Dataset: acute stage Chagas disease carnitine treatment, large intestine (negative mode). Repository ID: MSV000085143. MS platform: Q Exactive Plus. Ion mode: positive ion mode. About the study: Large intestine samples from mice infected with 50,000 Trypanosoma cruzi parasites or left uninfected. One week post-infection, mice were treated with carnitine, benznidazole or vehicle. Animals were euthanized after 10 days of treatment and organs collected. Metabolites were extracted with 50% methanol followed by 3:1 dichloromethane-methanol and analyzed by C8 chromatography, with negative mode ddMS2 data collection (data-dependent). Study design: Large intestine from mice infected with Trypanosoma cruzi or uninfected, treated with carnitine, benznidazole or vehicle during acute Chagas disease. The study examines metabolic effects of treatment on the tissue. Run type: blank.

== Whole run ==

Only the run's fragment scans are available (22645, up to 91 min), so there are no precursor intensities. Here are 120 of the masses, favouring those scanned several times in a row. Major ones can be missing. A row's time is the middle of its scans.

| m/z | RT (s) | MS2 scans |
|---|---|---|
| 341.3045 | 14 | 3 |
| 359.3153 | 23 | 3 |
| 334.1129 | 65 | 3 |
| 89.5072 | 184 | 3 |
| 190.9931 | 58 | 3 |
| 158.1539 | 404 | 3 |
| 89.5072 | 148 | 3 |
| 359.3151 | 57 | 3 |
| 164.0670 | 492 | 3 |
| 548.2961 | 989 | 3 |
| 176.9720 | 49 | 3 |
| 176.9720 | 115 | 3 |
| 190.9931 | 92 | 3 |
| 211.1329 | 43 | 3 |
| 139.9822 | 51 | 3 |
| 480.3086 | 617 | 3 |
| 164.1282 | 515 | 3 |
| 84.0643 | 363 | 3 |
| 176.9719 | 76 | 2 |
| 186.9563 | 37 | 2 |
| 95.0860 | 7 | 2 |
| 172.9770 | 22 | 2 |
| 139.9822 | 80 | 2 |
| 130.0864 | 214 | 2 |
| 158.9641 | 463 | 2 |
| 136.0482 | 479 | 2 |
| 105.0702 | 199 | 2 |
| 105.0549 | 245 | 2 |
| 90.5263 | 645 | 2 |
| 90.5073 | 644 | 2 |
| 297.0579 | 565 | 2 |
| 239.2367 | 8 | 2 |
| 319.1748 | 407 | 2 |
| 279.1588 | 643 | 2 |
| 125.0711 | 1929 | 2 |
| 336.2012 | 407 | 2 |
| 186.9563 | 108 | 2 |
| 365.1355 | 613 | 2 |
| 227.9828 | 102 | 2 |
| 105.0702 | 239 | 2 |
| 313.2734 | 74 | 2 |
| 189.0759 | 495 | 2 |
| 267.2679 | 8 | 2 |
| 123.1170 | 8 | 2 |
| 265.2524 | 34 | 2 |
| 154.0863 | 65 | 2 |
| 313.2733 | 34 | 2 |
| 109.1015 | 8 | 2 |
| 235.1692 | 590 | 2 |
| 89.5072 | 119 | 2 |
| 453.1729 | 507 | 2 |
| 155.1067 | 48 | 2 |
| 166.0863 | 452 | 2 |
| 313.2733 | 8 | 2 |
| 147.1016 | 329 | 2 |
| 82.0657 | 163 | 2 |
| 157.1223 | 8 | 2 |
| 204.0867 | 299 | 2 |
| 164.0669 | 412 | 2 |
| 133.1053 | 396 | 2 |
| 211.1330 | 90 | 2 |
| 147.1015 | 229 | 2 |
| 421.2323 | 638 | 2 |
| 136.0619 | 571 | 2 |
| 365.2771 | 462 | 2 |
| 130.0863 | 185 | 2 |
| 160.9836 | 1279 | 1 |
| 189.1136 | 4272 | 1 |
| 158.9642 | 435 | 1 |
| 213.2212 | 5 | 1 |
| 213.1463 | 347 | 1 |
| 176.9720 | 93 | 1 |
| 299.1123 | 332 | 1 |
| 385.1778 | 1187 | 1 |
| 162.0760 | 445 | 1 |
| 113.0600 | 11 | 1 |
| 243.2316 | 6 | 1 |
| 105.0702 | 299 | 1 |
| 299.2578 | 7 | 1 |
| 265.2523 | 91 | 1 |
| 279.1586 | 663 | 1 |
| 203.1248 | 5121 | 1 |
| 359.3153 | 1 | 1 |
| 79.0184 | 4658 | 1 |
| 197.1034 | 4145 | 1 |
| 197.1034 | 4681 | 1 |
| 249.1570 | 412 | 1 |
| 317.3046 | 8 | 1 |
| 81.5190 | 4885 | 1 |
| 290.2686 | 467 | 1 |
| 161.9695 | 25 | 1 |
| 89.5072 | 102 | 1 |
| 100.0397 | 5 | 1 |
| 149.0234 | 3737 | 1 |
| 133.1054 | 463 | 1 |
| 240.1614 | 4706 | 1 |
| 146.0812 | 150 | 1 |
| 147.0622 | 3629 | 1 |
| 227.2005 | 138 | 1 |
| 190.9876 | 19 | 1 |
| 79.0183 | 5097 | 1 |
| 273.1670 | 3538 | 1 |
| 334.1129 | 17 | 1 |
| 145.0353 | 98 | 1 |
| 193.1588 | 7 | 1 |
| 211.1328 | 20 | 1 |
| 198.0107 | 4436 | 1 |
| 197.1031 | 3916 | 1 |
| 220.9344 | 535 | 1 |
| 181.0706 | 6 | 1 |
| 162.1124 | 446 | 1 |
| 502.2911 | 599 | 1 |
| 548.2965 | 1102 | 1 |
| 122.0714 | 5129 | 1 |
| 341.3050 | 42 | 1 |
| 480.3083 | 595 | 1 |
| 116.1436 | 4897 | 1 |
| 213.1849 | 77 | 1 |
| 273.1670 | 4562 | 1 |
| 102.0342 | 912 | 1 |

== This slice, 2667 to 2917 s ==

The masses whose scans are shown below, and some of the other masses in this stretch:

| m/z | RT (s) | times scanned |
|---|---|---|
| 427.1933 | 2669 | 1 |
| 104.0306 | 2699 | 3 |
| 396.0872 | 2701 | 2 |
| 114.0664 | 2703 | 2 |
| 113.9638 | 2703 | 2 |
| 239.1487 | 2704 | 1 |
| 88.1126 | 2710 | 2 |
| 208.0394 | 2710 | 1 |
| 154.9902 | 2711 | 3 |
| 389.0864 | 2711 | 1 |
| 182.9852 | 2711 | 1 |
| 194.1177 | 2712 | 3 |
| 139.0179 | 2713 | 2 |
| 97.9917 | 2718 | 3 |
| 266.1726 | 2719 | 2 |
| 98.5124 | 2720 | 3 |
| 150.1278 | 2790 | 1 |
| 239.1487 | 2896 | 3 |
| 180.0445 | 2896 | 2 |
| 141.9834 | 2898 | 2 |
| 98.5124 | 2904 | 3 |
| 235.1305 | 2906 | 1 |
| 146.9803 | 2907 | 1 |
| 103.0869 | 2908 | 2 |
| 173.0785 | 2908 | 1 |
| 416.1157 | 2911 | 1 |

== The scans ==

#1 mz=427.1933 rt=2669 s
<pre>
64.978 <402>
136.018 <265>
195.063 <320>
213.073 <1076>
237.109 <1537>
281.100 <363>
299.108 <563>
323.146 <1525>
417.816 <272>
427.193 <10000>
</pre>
Peaks explained: 323.146 C15H24NaO6+, 281.100 C12H18NaO6+, 237.109 C11H18NaO4+, 213.073 C8H14NaO5+, 195.063 C8H12NaO4+. C19H32NaO9+; most likely C19H32O9 as [M+Na]+. No structure assigned. (p = 0.98). Class: Carboxylic acids and derivatives.
Ranked candidates for C19H32O9 [M+Na]+: CC(O)CC(=O)OC(C)CC(=O)OC(C)CC(=O)OC(C)CC(=O)OC(C)C (in silico) (0.20); not listed (0.80)

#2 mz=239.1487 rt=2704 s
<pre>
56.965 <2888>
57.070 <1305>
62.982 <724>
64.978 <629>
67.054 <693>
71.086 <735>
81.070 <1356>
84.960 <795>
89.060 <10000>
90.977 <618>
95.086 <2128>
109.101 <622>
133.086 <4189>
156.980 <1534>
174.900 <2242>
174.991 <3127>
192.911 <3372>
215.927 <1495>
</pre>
[M+H]+ of C10H22O6; a weak lead is pentaethylene glycol, OCCOCCOCCOCCOCCO or something close to it. (p = 0.69).
Ranked candidates for C10H22O6 [M+H]+: pentaethylene glycol, OCCOCCOCCOCCOCCO (0.31); not listed (0.69)

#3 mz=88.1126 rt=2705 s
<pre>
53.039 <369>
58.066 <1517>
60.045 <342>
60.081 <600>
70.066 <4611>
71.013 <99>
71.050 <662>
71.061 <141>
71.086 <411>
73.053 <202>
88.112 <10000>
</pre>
Assigned ions: 71.086 C5H11+, 60.081 C3H10N+, 58.066 C3H8N+. C5H14N+; most likely C5H13N as [M+H]+. No structure assigned.

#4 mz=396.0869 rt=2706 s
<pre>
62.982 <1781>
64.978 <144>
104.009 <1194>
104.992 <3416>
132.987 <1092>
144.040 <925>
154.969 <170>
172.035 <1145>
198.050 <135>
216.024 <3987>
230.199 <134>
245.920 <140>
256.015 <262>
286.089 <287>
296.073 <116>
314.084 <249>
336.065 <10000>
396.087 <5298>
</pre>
Mass differences fit C2H4O2 to 336.065, C6H12O6 to 216.024.

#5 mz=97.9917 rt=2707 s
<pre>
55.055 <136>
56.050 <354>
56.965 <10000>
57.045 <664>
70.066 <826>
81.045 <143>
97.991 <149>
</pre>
Likely inorganic or metal-containing ion. (p = 0.80)

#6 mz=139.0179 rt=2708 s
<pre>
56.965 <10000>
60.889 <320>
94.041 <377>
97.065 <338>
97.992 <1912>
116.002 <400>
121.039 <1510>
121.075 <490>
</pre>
Likely calcium adduct ion: CaC4H7N2O+. (p = 0.92)

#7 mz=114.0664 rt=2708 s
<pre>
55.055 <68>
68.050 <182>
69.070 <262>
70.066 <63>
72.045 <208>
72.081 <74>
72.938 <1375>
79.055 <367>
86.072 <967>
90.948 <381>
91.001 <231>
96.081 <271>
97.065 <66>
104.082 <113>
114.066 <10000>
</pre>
Fragment formulas: 86.072 C3H8N3+, 72.045 C3H6NO+. Ion formula C4H8N3O+; adduct and structure open.

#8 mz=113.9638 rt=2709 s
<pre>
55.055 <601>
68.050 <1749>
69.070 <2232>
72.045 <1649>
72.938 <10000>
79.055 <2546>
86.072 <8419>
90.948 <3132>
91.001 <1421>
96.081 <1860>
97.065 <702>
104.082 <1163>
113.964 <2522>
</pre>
Likely iron adduct ion: FeC2H4NO+. (p = 0.97)

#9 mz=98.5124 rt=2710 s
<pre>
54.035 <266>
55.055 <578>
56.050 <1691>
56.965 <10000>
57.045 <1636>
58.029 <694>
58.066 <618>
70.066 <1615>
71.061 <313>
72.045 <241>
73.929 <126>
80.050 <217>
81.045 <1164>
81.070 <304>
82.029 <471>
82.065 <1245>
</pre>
Unassigned.

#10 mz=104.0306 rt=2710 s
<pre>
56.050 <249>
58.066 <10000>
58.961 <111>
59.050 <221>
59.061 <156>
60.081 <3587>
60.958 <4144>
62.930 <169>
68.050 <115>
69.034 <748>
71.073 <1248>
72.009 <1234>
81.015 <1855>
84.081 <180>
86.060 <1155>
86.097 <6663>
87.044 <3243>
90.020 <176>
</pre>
No confident match or formula.

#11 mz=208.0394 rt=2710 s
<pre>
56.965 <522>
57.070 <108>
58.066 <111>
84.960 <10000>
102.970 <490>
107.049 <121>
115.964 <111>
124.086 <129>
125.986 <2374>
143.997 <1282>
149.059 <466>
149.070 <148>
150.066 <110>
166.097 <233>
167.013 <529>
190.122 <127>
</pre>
Likely inorganic or metal-containing ion. (p = 0.80)

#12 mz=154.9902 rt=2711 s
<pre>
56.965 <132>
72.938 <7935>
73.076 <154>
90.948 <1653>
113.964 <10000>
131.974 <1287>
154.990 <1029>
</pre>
Likely inorganic or metal-containing ion. (p = 0.80)

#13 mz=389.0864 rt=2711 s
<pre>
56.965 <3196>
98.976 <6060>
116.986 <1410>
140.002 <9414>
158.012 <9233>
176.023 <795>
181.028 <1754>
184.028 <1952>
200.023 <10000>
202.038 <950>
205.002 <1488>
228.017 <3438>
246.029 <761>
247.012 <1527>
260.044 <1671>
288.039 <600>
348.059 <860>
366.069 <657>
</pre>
Likely calcium adduct ion: CaC13H21N2O9+. (p = 0.54)

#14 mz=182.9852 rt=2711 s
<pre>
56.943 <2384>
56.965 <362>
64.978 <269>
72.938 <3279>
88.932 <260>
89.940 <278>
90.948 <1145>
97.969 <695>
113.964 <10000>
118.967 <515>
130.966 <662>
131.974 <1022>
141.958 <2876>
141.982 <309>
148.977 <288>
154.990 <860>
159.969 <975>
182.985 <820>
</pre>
Likely inorganic or metal-containing ion. (p = 0.80)

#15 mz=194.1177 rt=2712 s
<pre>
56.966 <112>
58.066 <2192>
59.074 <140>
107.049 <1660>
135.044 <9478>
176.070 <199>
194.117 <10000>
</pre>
Peaks explained: 135.044 C8H7O2+, 58.066 C3H8N+. Tentatively (4-carboxyphenyl)methyl-trimethylazanium, C[N+](C)(C)Cc1ccc(C(=O)O)cc1 (C11H16NO2, [M]+). (p = 0.58).
Ranked candidates for C11H16NO2 [M]+: (4-carboxyphenyl)methyl-trimethylazanium, C[N+](C)(C)Cc1ccc(C(=O)O)cc1 (0.58); (3-carboxyphenyl)methyl-trimethylazanium, C[N+](C)(C)Cc1cccc(C(=O)O)c1 (0.06); not listed (0.36)

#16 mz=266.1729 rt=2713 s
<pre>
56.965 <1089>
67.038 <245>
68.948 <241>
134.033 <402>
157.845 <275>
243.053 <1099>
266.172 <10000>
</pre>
Ion formula C13H25NNaO3+; adduct and structure open. This ion alone may not settle the call.

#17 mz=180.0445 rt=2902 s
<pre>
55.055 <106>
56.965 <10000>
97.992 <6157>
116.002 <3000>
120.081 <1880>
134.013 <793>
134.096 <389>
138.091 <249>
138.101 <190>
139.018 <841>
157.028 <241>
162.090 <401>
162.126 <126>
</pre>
Likely calcium adduct ion: CaC6H10N3O+. (p = 0.77)

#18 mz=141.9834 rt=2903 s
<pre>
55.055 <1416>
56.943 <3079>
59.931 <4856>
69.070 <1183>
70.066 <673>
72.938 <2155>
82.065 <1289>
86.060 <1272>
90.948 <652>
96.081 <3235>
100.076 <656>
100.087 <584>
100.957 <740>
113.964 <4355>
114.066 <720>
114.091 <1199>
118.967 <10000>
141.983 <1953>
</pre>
No confident match or formula.

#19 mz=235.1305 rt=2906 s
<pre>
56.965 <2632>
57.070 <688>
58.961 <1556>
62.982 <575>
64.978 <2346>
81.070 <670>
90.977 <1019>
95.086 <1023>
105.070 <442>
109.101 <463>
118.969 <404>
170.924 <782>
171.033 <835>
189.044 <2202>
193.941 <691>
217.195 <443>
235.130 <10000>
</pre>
By mass alone: 109.101 C8H13+, 95.086 C7H11+, 81.070 C6H9+.

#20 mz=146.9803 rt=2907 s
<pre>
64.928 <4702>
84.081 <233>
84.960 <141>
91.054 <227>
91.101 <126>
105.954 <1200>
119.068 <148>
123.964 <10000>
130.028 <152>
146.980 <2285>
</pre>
Likely inorganic or metal-containing ion. (p = 0.80)

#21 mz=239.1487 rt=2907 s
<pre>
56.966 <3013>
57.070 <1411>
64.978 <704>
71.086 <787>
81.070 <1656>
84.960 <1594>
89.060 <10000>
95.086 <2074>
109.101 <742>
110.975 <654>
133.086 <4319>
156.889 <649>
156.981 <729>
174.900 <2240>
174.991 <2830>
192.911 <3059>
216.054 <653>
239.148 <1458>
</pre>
Peaks explained: 133.086 C6H13O3+, 89.060 C4H9O2+. [M+H]+ of C10H22O6; a weak lead is pentaethylene glycol, OCCOCCOCCOCCOCCO or something close to it. (p = 0.69).
Ranked candidates for C10H22O6 [M+H]+: pentaethylene glycol, OCCOCCOCCOCCOCCO (0.32); not listed (0.68)

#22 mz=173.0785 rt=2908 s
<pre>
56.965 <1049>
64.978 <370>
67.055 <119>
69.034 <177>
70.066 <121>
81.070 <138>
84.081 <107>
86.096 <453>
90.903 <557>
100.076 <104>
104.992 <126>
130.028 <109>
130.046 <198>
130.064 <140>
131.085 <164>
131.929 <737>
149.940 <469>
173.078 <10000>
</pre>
By mass alone: 100.076 C5H10NO+.

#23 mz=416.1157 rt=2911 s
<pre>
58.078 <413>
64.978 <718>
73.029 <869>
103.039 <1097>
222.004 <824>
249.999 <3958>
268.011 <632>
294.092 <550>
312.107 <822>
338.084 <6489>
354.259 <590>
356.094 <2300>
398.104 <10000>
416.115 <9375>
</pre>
Fragment formulas: 338.084 C13H17NNaO8+, 312.107 C14H18NO7+, 103.039 C4H7O3+, 73.029 C3H5O2+. C15H23NNaO11+; most likely C15H23NO11 as [M+Na]+. No structure assigned.

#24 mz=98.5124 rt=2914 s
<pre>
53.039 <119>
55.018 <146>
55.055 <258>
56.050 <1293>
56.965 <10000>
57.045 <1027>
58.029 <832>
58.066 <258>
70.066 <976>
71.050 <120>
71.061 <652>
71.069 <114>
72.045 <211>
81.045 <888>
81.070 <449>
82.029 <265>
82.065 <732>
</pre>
No confident match or formula.

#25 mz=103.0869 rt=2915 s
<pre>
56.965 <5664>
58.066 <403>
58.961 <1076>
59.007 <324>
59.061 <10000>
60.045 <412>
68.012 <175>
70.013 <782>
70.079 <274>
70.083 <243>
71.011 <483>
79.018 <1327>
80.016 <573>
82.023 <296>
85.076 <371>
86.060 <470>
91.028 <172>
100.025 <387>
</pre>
Tentative composition C4H11N2O+. The call may need more than this one scan. (p = 0.63)

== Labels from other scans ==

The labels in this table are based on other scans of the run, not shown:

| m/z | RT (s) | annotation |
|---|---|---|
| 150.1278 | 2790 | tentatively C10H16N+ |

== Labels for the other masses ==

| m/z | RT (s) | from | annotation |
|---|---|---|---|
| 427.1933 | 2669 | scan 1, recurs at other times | probably C19H32O9 [M+Na]+ (perhaps background, or a peak's tail) |
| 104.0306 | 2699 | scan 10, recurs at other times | unknown (perhaps background, or a peak's tail) |
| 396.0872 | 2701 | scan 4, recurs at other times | unknown (perhaps background, or a peak's tail) |
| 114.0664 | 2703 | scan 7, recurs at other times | probably C4H8N3O+ (perhaps background, or a peak's tail) |
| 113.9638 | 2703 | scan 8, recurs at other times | probably an iron adduct ion (perhaps background, or a peak's tail) |
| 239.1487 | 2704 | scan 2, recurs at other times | tentatively pentaethylene glycol or an isomer, C10H22O6 [M+H]+, usually a lab contaminant (perhaps background, or a peak's tail) |
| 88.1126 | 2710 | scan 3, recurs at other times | probably C5H13N [M+H]+ (perhaps background, or a peak's tail) |
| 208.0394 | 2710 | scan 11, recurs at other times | probably an inorganic or metal-containing ion (perhaps background, or a peak's tail) |
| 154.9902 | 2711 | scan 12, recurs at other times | probably an inorganic or metal-containing ion (perhaps background, or a peak's tail) |
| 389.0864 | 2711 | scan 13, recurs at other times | probably a calcium adduct ion (perhaps background, or a peak's tail) |
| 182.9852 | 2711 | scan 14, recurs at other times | probably an inorganic or metal-containing ion (perhaps background, or a peak's tail) |
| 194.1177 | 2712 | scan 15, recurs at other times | tentatively (4-carboxyphenyl)methyl-trimethylazanium, C11H16NO2 [M]+, usually a lab contaminant (perhaps background, or a peak's tail) |
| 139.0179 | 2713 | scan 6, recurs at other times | probably a calcium adduct ion (perhaps background, or a peak's tail) |
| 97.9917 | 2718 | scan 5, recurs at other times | probably an inorganic or metal-containing ion (perhaps background, or a peak's tail) |
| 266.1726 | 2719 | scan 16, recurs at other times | probably C13H25NNaO3+ (perhaps background, or a peak's tail) |
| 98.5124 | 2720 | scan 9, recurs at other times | unknown (perhaps background, or a peak's tail) |
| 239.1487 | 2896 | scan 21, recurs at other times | tentatively pentaethylene glycol or an isomer, C10H22O6 [M+H]+, usually a lab contaminant (perhaps background, or a peak's tail) |
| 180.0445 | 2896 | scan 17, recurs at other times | probably a calcium adduct ion (perhaps background, or a peak's tail) |
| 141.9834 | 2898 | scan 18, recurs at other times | unknown (perhaps background, or a peak's tail) |
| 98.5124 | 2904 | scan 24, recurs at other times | unknown (perhaps background, or a peak's tail) |
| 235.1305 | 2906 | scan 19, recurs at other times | unknown (perhaps background, or a peak's tail) |
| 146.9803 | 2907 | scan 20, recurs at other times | probably an inorganic or metal-containing ion (perhaps background, or a peak's tail) |
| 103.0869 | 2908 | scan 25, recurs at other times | tentatively C4H11N2O+ (perhaps background, or a peak's tail) |
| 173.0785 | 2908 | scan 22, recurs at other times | unknown (perhaps background, or a peak's tail) |
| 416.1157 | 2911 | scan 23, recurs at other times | probably C15H23NO11 [M+Na]+ (perhaps background, or a peak's tail) |